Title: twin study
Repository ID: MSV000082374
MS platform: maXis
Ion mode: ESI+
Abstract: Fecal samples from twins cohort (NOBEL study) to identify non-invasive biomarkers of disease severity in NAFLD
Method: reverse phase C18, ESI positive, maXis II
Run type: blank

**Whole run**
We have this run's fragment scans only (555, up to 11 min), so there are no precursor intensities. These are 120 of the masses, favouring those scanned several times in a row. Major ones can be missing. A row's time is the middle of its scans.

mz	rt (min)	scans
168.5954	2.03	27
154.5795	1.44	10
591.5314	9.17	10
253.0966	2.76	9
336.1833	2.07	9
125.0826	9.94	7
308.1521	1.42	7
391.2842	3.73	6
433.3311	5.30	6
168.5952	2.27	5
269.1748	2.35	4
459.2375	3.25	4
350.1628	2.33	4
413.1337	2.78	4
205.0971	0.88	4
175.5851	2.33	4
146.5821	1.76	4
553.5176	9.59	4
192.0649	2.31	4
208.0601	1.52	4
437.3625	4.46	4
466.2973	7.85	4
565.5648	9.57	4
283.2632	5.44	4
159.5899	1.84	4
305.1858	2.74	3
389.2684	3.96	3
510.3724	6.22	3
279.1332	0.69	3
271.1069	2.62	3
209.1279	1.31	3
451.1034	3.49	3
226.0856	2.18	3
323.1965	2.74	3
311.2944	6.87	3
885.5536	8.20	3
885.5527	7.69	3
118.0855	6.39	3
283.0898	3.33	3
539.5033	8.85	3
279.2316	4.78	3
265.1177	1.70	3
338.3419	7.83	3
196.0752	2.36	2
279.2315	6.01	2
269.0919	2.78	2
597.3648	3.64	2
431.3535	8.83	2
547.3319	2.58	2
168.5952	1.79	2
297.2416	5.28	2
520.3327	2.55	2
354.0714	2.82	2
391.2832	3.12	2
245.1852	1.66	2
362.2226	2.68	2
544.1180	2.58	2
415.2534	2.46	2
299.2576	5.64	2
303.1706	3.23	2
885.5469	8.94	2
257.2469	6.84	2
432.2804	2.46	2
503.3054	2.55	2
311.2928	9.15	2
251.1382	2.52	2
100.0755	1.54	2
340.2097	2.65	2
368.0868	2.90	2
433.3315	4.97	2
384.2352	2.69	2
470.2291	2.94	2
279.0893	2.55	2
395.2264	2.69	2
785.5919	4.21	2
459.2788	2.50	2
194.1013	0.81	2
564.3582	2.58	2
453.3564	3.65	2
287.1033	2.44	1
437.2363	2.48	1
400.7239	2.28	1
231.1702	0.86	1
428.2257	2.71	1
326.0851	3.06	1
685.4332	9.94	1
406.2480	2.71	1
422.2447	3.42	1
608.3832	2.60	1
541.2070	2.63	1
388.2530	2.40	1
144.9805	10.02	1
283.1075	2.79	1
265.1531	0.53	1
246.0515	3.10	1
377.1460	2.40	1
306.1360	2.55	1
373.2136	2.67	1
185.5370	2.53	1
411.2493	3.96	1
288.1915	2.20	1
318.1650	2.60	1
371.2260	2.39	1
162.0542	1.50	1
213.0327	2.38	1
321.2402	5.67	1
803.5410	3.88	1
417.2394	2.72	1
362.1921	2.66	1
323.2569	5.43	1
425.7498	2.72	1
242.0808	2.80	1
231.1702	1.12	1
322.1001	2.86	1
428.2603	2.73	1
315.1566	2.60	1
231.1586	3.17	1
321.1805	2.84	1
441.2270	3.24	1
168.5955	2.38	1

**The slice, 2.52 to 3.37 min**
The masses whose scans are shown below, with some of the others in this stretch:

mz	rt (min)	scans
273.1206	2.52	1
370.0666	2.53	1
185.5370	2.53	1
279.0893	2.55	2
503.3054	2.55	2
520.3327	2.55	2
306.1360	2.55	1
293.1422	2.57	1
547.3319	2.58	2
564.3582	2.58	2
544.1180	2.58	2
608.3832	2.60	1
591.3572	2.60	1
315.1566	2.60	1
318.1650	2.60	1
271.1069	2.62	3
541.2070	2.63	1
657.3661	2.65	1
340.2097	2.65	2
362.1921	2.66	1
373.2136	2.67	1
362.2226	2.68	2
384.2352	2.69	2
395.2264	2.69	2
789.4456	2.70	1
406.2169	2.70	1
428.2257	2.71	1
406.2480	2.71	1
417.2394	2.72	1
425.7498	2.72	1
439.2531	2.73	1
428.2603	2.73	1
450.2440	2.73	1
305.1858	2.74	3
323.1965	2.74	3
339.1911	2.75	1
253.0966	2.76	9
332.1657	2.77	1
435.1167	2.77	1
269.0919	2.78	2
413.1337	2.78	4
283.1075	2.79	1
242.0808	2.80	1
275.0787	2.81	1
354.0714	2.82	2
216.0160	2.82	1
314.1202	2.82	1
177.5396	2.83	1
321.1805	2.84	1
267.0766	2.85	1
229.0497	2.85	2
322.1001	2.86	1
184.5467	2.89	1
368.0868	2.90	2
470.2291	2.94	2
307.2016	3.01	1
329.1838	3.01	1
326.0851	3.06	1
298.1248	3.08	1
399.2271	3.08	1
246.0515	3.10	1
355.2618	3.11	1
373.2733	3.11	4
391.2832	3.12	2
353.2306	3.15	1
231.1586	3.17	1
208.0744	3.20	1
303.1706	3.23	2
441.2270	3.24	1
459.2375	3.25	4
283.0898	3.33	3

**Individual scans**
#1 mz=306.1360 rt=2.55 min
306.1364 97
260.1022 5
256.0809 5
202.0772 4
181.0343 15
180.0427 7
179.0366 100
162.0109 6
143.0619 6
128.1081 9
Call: C16H21ClN3O+; most likely C16H20ClN3O as [M+H]+. No structure assigned. (p = 0.93).
Possible structures for C16H20ClN3O [M+H]+ (probability): CC(=O)NCCCC(C)Nc1ccnc2cc(Cl)ccc12 (0.19); other (0.81)
Fragment ions: 306.1364: C16H21ClN3O+ (precursor); 179.0366: C9H8ClN2+; 162.0109: C9H5ClN+; 143.0619: C8H12Cl+

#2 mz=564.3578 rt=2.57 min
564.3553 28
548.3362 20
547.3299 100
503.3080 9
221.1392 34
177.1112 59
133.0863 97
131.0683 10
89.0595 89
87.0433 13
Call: The ion is C24H54NO13+. (p = 1.00). Likely class: Organooxygen compounds.
Fragment ions: 564.3553: C24H54NO13+ (precursor); 547.3299: C24H51O13+ (loss of NH3); 221.1392: C13H19NO2+•; 177.1112: C8H17O4+; 133.0863: C6H13O3+; 89.0595: C4H9O2+; 87.0433: C4H7O2+

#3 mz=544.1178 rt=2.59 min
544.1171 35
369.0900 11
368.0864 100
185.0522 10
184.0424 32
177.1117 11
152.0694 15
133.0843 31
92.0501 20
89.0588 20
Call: [M+H]+ of C22H23F2N3O9S; a weak lead is COc1ccnc(CSc2nc3cc(OC(F)F)ccc3n2C2OC(C(=O)O)C(O)C(O)C2O)c1OC or something close to it. (p = 0.51).
Possible structures for C22H23F2N3O9S [M+H]+ (probability): COc1ccnc(CSc2nc3cc(OC(F)F)ccc3n2C2OC(C(=O)O)C(O)C(O)C2O)c1OC (0.35); COc1ccnc(CSc2nc3ccc(OC(F)F)cc3n2C2OC(C(=O)O)C(O)C(O)C2O)c1OC (in silico) (0.05); other (0.60)
Fragment ions: 544.1171: C22H24F2N3O9S+ (precursor); 177.1117: C8H17O4+; 152.0694: C8H10NO2+; 89.0588: C4H9O2+

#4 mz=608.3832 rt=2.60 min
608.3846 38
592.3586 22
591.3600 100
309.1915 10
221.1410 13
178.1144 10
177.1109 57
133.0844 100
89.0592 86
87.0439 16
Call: [M+NH4]+ of C26H54O14, probably HO-PEG13-OH, OCCOCCOCCOCCOCCOCCOCCOCCOCCOCCOCCOCCOCCO. (p = 0.85). Likely class: Organooxygen compounds.
Possible structures for C26H54O14 [M+NH4]+ (probability): HO-PEG13-OH, OCCOCCOCCOCCOCCOCCOCCOCCOCCOCCOCCOCCOCCO (0.85); other (0.15)
Fragment ions: 608.3846: C26H58NO14+ (precursor); 591.3600: C26H55O14+ (loss of NH3); 309.1915: C14H29O7+ (piece *CCOCCOCCOCCOCCOCCOCCO); 221.1410: C13H19NO2+•; 177.1109: C8H17O4+ (piece *CCOCCOCCOCCO); 133.0844: C6H13O3+ (piece *CCOCCOCCO); 89.0592: C4H9O2+ (piece *CCOCCO); 87.0439: C4H7O2+

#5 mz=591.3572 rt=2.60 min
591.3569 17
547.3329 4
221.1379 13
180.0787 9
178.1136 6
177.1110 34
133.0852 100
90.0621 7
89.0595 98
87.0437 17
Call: Elutes with scan 4, and together they fit one molecule, C26H54O14, as [M+NH4]+ there and [M+H]+ here. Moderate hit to HO-PEG13-OH, OCCOCCOCCOCCOCCOCCOCCOCCOCCOCCOCCOCCOCCO; C26H54O14 as [M+H]+. The formula is firmer than the structure.
Fragment ions: 591.3569: C26H55O14+ (precursor); 221.1379: C10H21O5+; 177.1110: C8H17O4+; 133.0852: C6H13O3+; 89.0595: C4H9O2+; 87.0437: C4H7O2+

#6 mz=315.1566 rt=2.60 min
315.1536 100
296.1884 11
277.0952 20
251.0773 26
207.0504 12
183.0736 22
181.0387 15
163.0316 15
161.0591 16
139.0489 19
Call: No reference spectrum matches. No formula scored well. By mass alone: 139.0489 C6H7N2O2+.

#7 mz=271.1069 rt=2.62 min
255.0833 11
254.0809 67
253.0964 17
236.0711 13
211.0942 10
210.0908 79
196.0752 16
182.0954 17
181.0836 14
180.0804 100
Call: Putatively 10,11-Dihydro-10,11-dihydroxycarbamazepine (C15H14N2O3, [M+H]+): c12ccccc1C(O)C(O)c1ccccc1N2C(N)=O. Class: Organoheterocyclic compounds > Benzazepines.
Fragment ions: 254.0809: C15H12NO3+ (loss of NH3); 253.0964: C15H13N2O2+ (loss of H2O); 236.0711: C15H10NO2+ (loss of H2O + NH3); 210.0908: C14H12NO+ (loss of CH3NO2); 182.0954: C13H12N+ (loss of C2H3NO3); 180.0804: C13H10N+ (loss of C2H5NO3)

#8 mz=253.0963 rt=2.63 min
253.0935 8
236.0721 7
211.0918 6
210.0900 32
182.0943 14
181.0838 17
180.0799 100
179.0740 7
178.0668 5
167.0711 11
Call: The ion is C15H13N2O2+. This ion alone may not settle the call. (p = 0.96).
Fragment ions: 253.0935: C15H13N2O2+ (precursor); 210.0900: C14H12NO+ (loss of HNCO); 180.0799: C13H10N+ (loss of C2H3NO2)

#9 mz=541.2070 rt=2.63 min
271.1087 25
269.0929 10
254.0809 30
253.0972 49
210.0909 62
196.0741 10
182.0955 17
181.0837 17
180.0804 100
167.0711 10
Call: Comes out with scan 7, and together they fit one molecule, C15H14N2O3, as [M+H]+ there and [2M+H]+ here. So this ion is probably C30H29N4O6+.
Fragment ions: 271.1087: C18H13N3+•; 269.0929: C15H13N2O3+; 254.0809: C15H12NO3+; 253.0972: C15H13N2O2+; 210.0909: C14H12NO+; 196.0741: C13H10NO+; 182.0955: C13H12N+; 180.0804: C13H10N+

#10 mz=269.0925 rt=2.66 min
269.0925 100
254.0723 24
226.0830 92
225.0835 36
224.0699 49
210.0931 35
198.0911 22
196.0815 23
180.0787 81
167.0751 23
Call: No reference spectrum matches. No formula scored well. Mass differences fit CH3NO to 224.0699.

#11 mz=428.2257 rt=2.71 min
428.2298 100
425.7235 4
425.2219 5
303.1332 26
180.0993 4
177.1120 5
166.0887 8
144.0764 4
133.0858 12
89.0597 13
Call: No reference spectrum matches. No formula scored well. By mass alone: 133.0858 C6H13O3+, 89.0597 C4H9O2+. Commonly read as 133.0858 (polyethylene glycol unit), 89.0597 (polyethylene glycol unit), though other structures fit.

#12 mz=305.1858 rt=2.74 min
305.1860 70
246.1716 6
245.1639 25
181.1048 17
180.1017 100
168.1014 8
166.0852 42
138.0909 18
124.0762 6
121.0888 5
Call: The ion is C17H25N2O3+. (p = 0.98).
Fragment ions: 305.1860: C17H25N2O3+ (precursor); 245.1639: C15H21N2O+ (loss of C2H4O2); 180.1017: C10H14NO2+; 168.1014: C9H14NO2+; 166.0852: C9H12NO2+; 138.0909: C8H12NO+; 124.0762: C7H10NO+

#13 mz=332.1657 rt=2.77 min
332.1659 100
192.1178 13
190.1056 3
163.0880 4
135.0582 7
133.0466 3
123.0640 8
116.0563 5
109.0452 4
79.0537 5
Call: C19H23FNO3+; most likely C19H22FNO3 as [M+H]+. No structure assigned.

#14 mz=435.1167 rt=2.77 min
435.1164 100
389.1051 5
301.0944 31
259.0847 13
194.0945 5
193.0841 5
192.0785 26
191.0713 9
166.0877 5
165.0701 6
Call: C21H20N2NaO7+; most likely C21H20N2O7 as [M+Na]+. No structure assigned. (p = 0.92). Likely class: Benzazepines. This ion alone may not settle the call.
Fragment ions: 435.1164: C21H20N2NaO7+ (precursor); 192.0785: C12H11NNa+; 191.0713: C14H9N+•; 165.0701: C13H9+

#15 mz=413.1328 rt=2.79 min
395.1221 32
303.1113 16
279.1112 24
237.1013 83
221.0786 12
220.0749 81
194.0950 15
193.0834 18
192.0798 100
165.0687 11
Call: Comes out with scan 14, and together they fit one molecule, C21H20N2O7, as [M+Na]+ there and [M+H]+ here. Tentatively carbamazepine N-glucuronide, O=C(O)C1OC(NC(=O)N2c3ccccc3C=Cc3ccccc32)C(O)C(O)C1O (C21H20N2O7, [M+H]+). (p = 0.54). Likely class: Benzazepines.
Possible structures for C21H20N2O7 [M+H]+ (probability): carbamazepine N-glucuronide, O=C(O)C1OC(NC(=O)N2c3ccccc3C=Cc3ccccc32)C(O)C(O)C1O (0.54); O=C(O)C1OC(O)C(NC(=O)N2c3ccccc3C=Cc3ccccc32)C(O)C1O (in silico) (0.03); other (0.43)
Fragment ions: 395.1221: C21H19N2O6+ (loss of H2O); 303.1113: C19H15N2O2+; 279.1112: C17H15N2O2+; 237.1013: C15H13N2O+; 220.0749: C15H10NO+; 194.0950: C14H12N+; 192.0798: C14H10N+; 165.0687: C13H9+

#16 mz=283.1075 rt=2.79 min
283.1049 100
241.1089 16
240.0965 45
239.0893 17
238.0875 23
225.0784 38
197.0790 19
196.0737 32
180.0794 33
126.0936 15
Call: C16H15N2O3+; most likely C16H14N2O3 as [M+H]+. No structure assigned.

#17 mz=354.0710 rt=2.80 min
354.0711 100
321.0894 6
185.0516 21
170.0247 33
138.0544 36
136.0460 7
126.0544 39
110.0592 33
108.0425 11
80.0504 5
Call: Tentative: 4'-O-Demethyl pantoprazole sulfide (C15H13F2N3O3S, [M+H]+), O(C)c1c(CSc2nc3ccc(OC(F)F)cc3[nH]2)[nH]ccc1=O, or a close isomer.
Fragment ions: 354.0711: C15H14F2N3O3S+ (precursor); 321.0894: C15H13F2N3O3+•; 185.0516: C8H7F2N2O+; 170.0247: C7H5FNO3+; 138.0544: C7H8NO2+; 126.0544: C6H8NO2+; 110.0592: C6H8NO+; 80.0504: C2H7FNO+

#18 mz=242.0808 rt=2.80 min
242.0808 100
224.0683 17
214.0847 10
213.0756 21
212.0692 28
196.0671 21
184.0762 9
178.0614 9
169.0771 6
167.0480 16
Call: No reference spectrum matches. No formula scored well. Mass differences fit CO to 214.0847, CH2O to 212.0692, C2H5NO2 to 167.0480.

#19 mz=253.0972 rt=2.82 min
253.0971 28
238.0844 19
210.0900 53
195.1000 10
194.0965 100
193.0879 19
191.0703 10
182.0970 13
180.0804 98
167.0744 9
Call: [M+H]+ of C15H12N2O2; a weak lead is 3-Hydroxycarbamazepine, NC(=O)N1c2ccccc2C=Cc2ccc(O)cc21 or something close to it. This scan alone may not settle the call. (p = 0.69).
Possible structures for C15H12N2O2 [M+H]+ (probability): 3-Hydroxycarbamazepine, NC(=O)N1c2ccccc2C=Cc2ccc(O)cc21 (0.32); Carbamazepine-10,11-epoxide, NC(=O)N1c2ccccc2C2OC2c2ccccc21 (0.13); 2-Hydroxycarbamazepine, NC(=O)N1c2ccccc2C=Cc2cc(O)ccc21 (0.07); 1-hydroxybenzo[b][1]benzazepine-11-carboxamide, NC(=O)N1c2ccccc2C=Cc2cccc(O)c21 (0.05); 4-hydroxybenzo[b][1]benzazepine-11-carboxamide, NC(=O)N1c2ccccc2C=Cc2c(O)cccc21 (0.03); other (0.40)
Fragment ions: 253.0971: C15H13N2O2+ (precursor); 210.0900: C14H12NO+ (loss of HNCO); 194.0965: C14H12N+ (loss of CHNO2); 193.0879: C14H11N+•; 180.0804: C13H10N+ (loss of C2H3NO2)

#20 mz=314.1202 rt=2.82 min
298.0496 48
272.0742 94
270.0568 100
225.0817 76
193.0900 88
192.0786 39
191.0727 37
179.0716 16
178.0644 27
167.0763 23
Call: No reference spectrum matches. Formula candidates: C18H20NO2S+, score 0.63. The first would be C18H19NO2S as [M+H]+. Under C18H20NO2S+: assigned product ions: 272.0742 C15H14NO2S+, 270.0568 C15H12NO2S+, 178.0644 C13H8N+.

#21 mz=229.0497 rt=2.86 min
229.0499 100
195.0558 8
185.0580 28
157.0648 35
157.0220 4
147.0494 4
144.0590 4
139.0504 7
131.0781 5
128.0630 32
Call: C13H9O4+; most likely C13H8O4 as [M+H]+. No structure assigned.

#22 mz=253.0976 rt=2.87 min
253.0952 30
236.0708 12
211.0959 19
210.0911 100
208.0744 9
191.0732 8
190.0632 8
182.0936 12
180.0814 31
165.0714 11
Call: [M+H]+ of C15H12N2O2; a weak lead is 3-Hydroxycarbamazepine, NC(=O)N1c2ccccc2C=Cc2ccc(O)cc21 or something close to it. (p = 0.68).
Possible structures for C15H12N2O2 [M+H]+ (probability): 3-Hydroxycarbamazepine, NC(=O)N1c2ccccc2C=Cc2ccc(O)cc21 (0.36); 2-Hydroxycarbamazepine, NC(=O)N1c2ccccc2C=Cc2cc(O)ccc21 (0.07); Carbamazepine-10,11-epoxide, NC(=O)N1c2ccccc2C2OC2c2ccccc21 (0.07); 1-hydroxybenzo[b][1]benzazepine-11-carboxamide, NC(=O)N1c2ccccc2C=Cc2cccc(O)c21 (0.03); other (0.47)
Fragment ions: 253.0952: C15H13N2O2+ (precursor); 236.0708: C15H10NO2+ (loss of NH3); 210.0911: C14H12NO+ (loss of HNCO); 208.0744: C14H10NO+ (loss of CH3NO)

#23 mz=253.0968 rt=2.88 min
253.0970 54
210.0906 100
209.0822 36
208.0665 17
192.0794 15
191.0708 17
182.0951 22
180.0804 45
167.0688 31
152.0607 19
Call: [M+H]+ of C15H12N2O2; probably 3-Hydroxycarbamazepine, NC(=O)N1c2ccccc2C=Cc2ccc(O)cc21 or a near isomer. (p = 0.74).
Possible structures for C15H12N2O2 [M+H]+ (probability): 3-Hydroxycarbamazepine, NC(=O)N1c2ccccc2C=Cc2ccc(O)cc21 (0.36); Carbamazepine-10,11-epoxide, NC(=O)N1c2ccccc2C2OC2c2ccccc21 (0.15); 2-Hydroxycarbamazepine, NC(=O)N1c2ccccc2C=Cc2cc(O)ccc21 (0.07); 1-hydroxybenzo[b][1]benzazepine-11-carboxamide, NC(=O)N1c2ccccc2C=Cc2cccc(O)c21 (0.06); 4-hydroxybenzo[b][1]benzazepine-11-carboxamide, NC(=O)N1c2ccccc2C=Cc2c(O)cccc21 (0.03); other (0.33)
Fragment ions: 253.0970: C15H13N2O2+ (precursor); 210.0906: C14H12NO+ (loss of HNCO); 209.0822: C14H11NO+•; 192.0794: C14H10N+ (loss of CH3NO2); 182.0951: C13H12N+ (loss of C2HNO2); 180.0804: C13H10N+ (loss of C2H3NO2); 152.0607: C12H8+•

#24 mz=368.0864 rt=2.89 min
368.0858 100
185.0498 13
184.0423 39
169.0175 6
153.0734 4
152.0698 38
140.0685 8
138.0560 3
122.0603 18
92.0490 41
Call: Tentative: Pantoprazole sulfide (C16H15F2N3O3S, [M+H]+), COc1ccnc(CSc2nc3cc(OC(F)F)ccc3[nH]2)c1OC, or a close isomer.
Fragment ions: 368.0858: C16H16F2N3O3S+ (precursor); 185.0498: C11H6FN2+; 152.0698: C8H10NO2+; 138.0560: C4H9FNO3+; 92.0490: C6H6N+

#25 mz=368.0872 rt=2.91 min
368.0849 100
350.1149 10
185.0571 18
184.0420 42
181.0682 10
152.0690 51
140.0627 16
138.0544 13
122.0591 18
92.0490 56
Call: [M+H]+ of C16H15F2N3O3S, probably Pantoprazole sulfide, COc1ccnc(CSc2nc3ccc(OC(F)F)cc3[nH]2)c1OC. (p = 0.87).
Possible structures for C16H15F2N3O3S [M+H]+ (probability): Pantoprazole sulfide, COc1ccnc(CSc2nc3ccc(OC(F)F)cc3[nH]2)c1OC (0.87); other (0.13)
Fragment ions: 368.0849: C16H16F2N3O3S+ (precursor); 185.0571: C10H7N3O+•; 140.0627: C3H8F2N3O+; 138.0544: C7H8NO2+ (piece *c1nccc(OC)c1OC); 122.0591: C7H8NO+; 92.0490: C6H6N+

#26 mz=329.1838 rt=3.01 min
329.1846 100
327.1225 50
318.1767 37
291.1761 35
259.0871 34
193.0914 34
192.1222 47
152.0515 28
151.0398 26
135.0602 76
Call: Ion formula probably C17H26N2NaO3+. This ion alone may not settle the call. Some main peaks are unassigned, so the spectrum may be mixed.

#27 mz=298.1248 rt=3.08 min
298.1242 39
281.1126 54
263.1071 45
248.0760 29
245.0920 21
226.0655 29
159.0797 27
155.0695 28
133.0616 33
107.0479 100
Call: The ion is C18H20NOS+. This scan alone may not settle the call. Some main peaks are unassigned, so the spectrum may be mixed.

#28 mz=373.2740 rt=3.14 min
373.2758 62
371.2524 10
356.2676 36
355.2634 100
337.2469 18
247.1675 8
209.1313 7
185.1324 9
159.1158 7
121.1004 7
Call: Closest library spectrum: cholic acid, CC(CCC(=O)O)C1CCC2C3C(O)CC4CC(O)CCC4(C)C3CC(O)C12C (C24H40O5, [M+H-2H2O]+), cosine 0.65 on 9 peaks; too weak to name it. Formula candidates: C24H37O3+, score 0.94. Under C24H37O3+: assigned product ions: 355.2634 C24H35O2+, 247.1675 C16H23O2+, 185.1324 C14H17+, 159.1158 C12H15+, 121.1004 C9H13+. Mass differences fit H2O to 355.2634.

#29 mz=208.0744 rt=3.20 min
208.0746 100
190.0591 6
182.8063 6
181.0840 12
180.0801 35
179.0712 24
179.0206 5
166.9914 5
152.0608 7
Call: C14H10NO+; most likely C14H9NO as [M+H]+. No structure assigned. (p = 0.73).
Possible structures for C14H9NO [M+H]+ (probability): 2H-Dibenz[b,f]azepin-2-one, O=c1ccc2nc3ccccc3ccc-2c1 (0.41); other (0.59)
Fragment ions: 208.0746: C14H10NO+ (precursor); 180.0801: C13H10N+ (loss of CO); 179.0712: C13H9N+•; 152.0608: C12H8+•

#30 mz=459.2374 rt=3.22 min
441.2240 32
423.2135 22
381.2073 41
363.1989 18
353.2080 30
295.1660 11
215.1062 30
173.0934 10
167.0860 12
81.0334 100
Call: C26H35O7+; most likely C26H34O7 as [M+H]+. No structure assigned. (p = 0.83).
Fragment ions: 441.2240: C26H33O6+ (loss of H2O); 423.2135: C26H31O5+ (loss of 2 H2O); 353.2080: C23H29O3+; 215.1062: C14H15O2+; 167.0860: C13H11+; 81.0334: C5H5O+

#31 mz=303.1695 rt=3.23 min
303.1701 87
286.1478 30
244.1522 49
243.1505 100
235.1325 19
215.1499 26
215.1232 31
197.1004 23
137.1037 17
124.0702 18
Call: Ion formula probably C17H23N2O3+. Some main peaks are unassigned, so the spectrum may be mixed.

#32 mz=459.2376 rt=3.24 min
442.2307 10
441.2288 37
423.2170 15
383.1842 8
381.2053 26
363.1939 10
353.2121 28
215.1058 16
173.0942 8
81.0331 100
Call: C26H35O7+; most likely C26H34O7 as [M+H]+. No structure assigned. (p = 0.85).
Fragment ions: 423.2170: C26H31O5+ (loss of 2 H2O); 383.1842: C23H27O5+ (loss of C3H8O2); 381.2053: C24H29O4+ (loss of C2H6O3); 363.1939: C24H27O3+; 353.2121: C23H29O3+; 215.1058: C14H15O2+; 81.0331: C5H5O+

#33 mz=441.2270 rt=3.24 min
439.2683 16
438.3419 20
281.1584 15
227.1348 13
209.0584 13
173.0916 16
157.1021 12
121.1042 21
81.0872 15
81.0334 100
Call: The ion is C26H33O6+. This ion alone may not settle the call. Some main peaks are unassigned, so the spectrum may be mixed.

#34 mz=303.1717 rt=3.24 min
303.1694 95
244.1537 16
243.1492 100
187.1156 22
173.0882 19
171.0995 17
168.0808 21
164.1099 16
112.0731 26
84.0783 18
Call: Ion formula probably C17H23N2O3+. This scan alone may not settle the call.

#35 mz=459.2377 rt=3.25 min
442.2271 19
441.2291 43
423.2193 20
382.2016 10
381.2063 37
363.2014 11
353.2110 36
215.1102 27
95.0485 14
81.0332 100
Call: C26H35O7+; most likely C26H34O7 as [M+H]+. No structure assigned. (p = 0.84).
Fragment ions: 381.2063: C24H29O4+ (loss of C2H6O3); 353.2110: C23H29O3+; 95.0485: C6H7O+; 81.0332: C5H5O+

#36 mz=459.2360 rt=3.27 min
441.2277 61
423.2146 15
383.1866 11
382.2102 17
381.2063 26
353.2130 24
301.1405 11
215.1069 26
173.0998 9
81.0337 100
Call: C26H35O7+; most likely C26H34O7 as [M+H]+. No structure assigned. (p = 0.84).
Fragment ions: 441.2277: C26H33O6+ (loss of H2O); 423.2146: C26H31O5+ (loss of 2 H2O); 382.2102: C24H30O4+•; 381.2063: C24H29O4+ (loss of C2H6O3); 301.1405: C18H21O4+; 215.1069: C14H15O2+; 81.0337: C5H5O+

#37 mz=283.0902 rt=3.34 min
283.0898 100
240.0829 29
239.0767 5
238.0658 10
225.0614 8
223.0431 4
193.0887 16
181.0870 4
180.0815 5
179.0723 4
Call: C16H15N2OS+; most likely C16H14N2OS as [M+H]+. No structure assigned. (p = 0.88). Likely class: Benzazepines.
Possible structures for C16H14N2OS [M+H]+ (probability): 2-methylsulfanylbenzo[b][1]benzazepine-11-carboxamide, CSc1ccc2c(c1)N(C(N)=O)c1ccccc1C=C2 (0.46); 5-methylsulfanylbenzo[b][1]benzazepine-11-carboxamide, CSC1=Cc2ccccc2N(C(N)=O)c2ccccc21 (0.12); other (0.42)
Fragment ions: 283.0898: C16H15N2OS+ (precursor); 240.0829: C15H14NS+ (loss of HNCO); 239.0767: C15H13NS+•; 223.0431: C14H9NS+•; 193.0887: C14H11N+•; 181.0870: C13H11N+•; 179.0723: C13H9N+•

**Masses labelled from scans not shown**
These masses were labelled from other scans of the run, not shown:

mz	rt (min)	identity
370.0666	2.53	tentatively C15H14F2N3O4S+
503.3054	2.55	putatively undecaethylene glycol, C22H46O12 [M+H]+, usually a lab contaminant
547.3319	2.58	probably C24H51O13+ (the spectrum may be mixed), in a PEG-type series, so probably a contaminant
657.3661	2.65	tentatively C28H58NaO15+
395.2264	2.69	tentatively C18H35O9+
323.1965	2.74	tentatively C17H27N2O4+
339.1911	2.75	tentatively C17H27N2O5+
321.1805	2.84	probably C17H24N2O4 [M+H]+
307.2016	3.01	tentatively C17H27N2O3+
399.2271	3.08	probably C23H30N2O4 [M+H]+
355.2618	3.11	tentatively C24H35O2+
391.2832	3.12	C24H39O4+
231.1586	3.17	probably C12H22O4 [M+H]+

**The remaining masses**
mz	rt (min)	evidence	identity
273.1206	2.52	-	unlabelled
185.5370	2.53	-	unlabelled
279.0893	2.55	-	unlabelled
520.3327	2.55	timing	probably [M+NH4]+ of the molecule that gives 503.3054 (putatively undecaethylene glycol), usually a lab contaminant
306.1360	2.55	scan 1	probably C16H20ClN3O [M+H]+
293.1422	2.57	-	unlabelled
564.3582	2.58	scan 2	C24H54NO13+
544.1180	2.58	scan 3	tentatively COc1ccnc(CSc2nc3cc(OC(F)F)ccc3n2C2OC(C(=O)O)C(O)C(O)C2O)c1OC or an isomer, C22H23F2N3O9S [M+H]+
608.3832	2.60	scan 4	likely HO-PEG13-OH, C26H54O14 [M+NH4]+, usually a lab contaminant
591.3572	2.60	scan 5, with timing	probably [M+H]+ of the molecule that gives 608.3832 (likely HO-PEG13-OH), usually a lab contaminant
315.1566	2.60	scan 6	unlabelled
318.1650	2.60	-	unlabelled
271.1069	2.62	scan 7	putatively 10,11-Dihydro-10,11-dihydroxycarbamazepine, C15H14N2O3 [M+H]+
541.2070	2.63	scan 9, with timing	probably [2M+H]+ of the molecule that gives 271.1069 (putatively 10,11-Dihydro-10,11-dihydroxycarbamazepine)
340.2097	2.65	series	probably an ethoxylated polymer, one of a series with steps of C2H4O
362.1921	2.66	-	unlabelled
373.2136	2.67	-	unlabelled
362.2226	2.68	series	probably an ethoxylated polymer, one of a series with steps of C2H4O
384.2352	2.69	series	probably an ethoxylated polymer, one of a series with steps of C2H4O
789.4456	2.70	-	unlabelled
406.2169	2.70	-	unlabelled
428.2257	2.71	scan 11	unlabelled
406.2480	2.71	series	probably an ethoxylated polymer, one of a series with steps of C2H4O
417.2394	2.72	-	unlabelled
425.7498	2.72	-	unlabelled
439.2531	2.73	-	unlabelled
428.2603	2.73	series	probably an ethoxylated polymer, one of a series with steps of C2H4O
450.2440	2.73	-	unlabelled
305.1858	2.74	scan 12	C17H25N2O3+
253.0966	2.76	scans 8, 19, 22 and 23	likely 3-Hydroxycarbamazepine or an isomer, C15H12N2O2 [M+H]+
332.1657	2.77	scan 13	probably C19H22FNO3 [M+H]+
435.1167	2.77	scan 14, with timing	probably [M+Na]+ of the molecule that gives 413.1337 (tentatively carbamazepine N-glucuronide)
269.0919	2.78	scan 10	unlabelled
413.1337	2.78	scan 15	tentatively carbamazepine N-glucuronide, C21H20N2O7 [M+H]+
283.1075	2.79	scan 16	probably C16H14N2O3 [M+H]+
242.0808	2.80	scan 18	unlabelled
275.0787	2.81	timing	probably [M+Na]+ of the molecule that gives 253.0966 (likely 3-Hydroxycarbamazepine or an isomer)
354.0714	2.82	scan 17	tentatively 4'-O-Demethyl pantoprazole sulfide or an isomer, C15H13F2N3O3S [M+H]+
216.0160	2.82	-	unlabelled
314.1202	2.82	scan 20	unlabelled
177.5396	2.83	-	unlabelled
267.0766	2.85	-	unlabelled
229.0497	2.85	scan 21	probably C13H8O4 [M+H]+
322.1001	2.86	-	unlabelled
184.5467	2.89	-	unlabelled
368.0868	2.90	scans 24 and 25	likely Pantoprazole sulfide, C16H15F2N3O3S [M+H]+
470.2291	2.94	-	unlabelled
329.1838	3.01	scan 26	tentatively C17H26N2NaO3+ (the spectrum may be mixed)
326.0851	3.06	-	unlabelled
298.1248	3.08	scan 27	probably C18H20NOS+ (the spectrum may be mixed)
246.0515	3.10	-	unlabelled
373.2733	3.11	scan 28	unlabelled
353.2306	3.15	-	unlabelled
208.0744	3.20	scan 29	probably C14H9NO [M+H]+
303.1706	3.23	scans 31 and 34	tentatively C17H23N2O3+ (the spectrum may be mixed)
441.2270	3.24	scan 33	probably C26H33O6+ (the spectrum may be mixed)
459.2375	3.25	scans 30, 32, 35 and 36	probably C26H34O7 [M+H]+
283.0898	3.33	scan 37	probably C16H14N2OS [M+H]+

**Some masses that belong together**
- At 2.55 min, 2 masses probably come from one molecule, putatively undecaethylene glycol (C22H46O12), usually a lab contaminant: 503.3054 [M+H]+ and 520.3327 [M+NH4]+.
- At 2.60 min, 2 masses probably come from one molecule, likely HO-PEG13-OH (C26H54O14), usually a lab contaminant: 608.3832 [M+NH4]+ and 591.3572 [M+H]+.
- At 2.62 min, 2 masses probably come from one molecule, putatively 10,11-Dihydro-10,11-dihydroxycarbamazepine (C15H14N2O3): 271.1069 [M+H]+ and 541.2070 [2M+H]+.
- At 2.76 min, 2 masses probably come from one molecule, likely 3-Hydroxycarbamazepine or an isomer (C15H12N2O2): 253.0966 [M+H]+ and 275.0787 [M+Na]+.
- At 2.78 min, 2 masses probably come from one molecule, tentatively carbamazepine N-glucuronide (C21H20N2O7): 413.1337 [M+H]+ and 435.1167 [M+Na]+.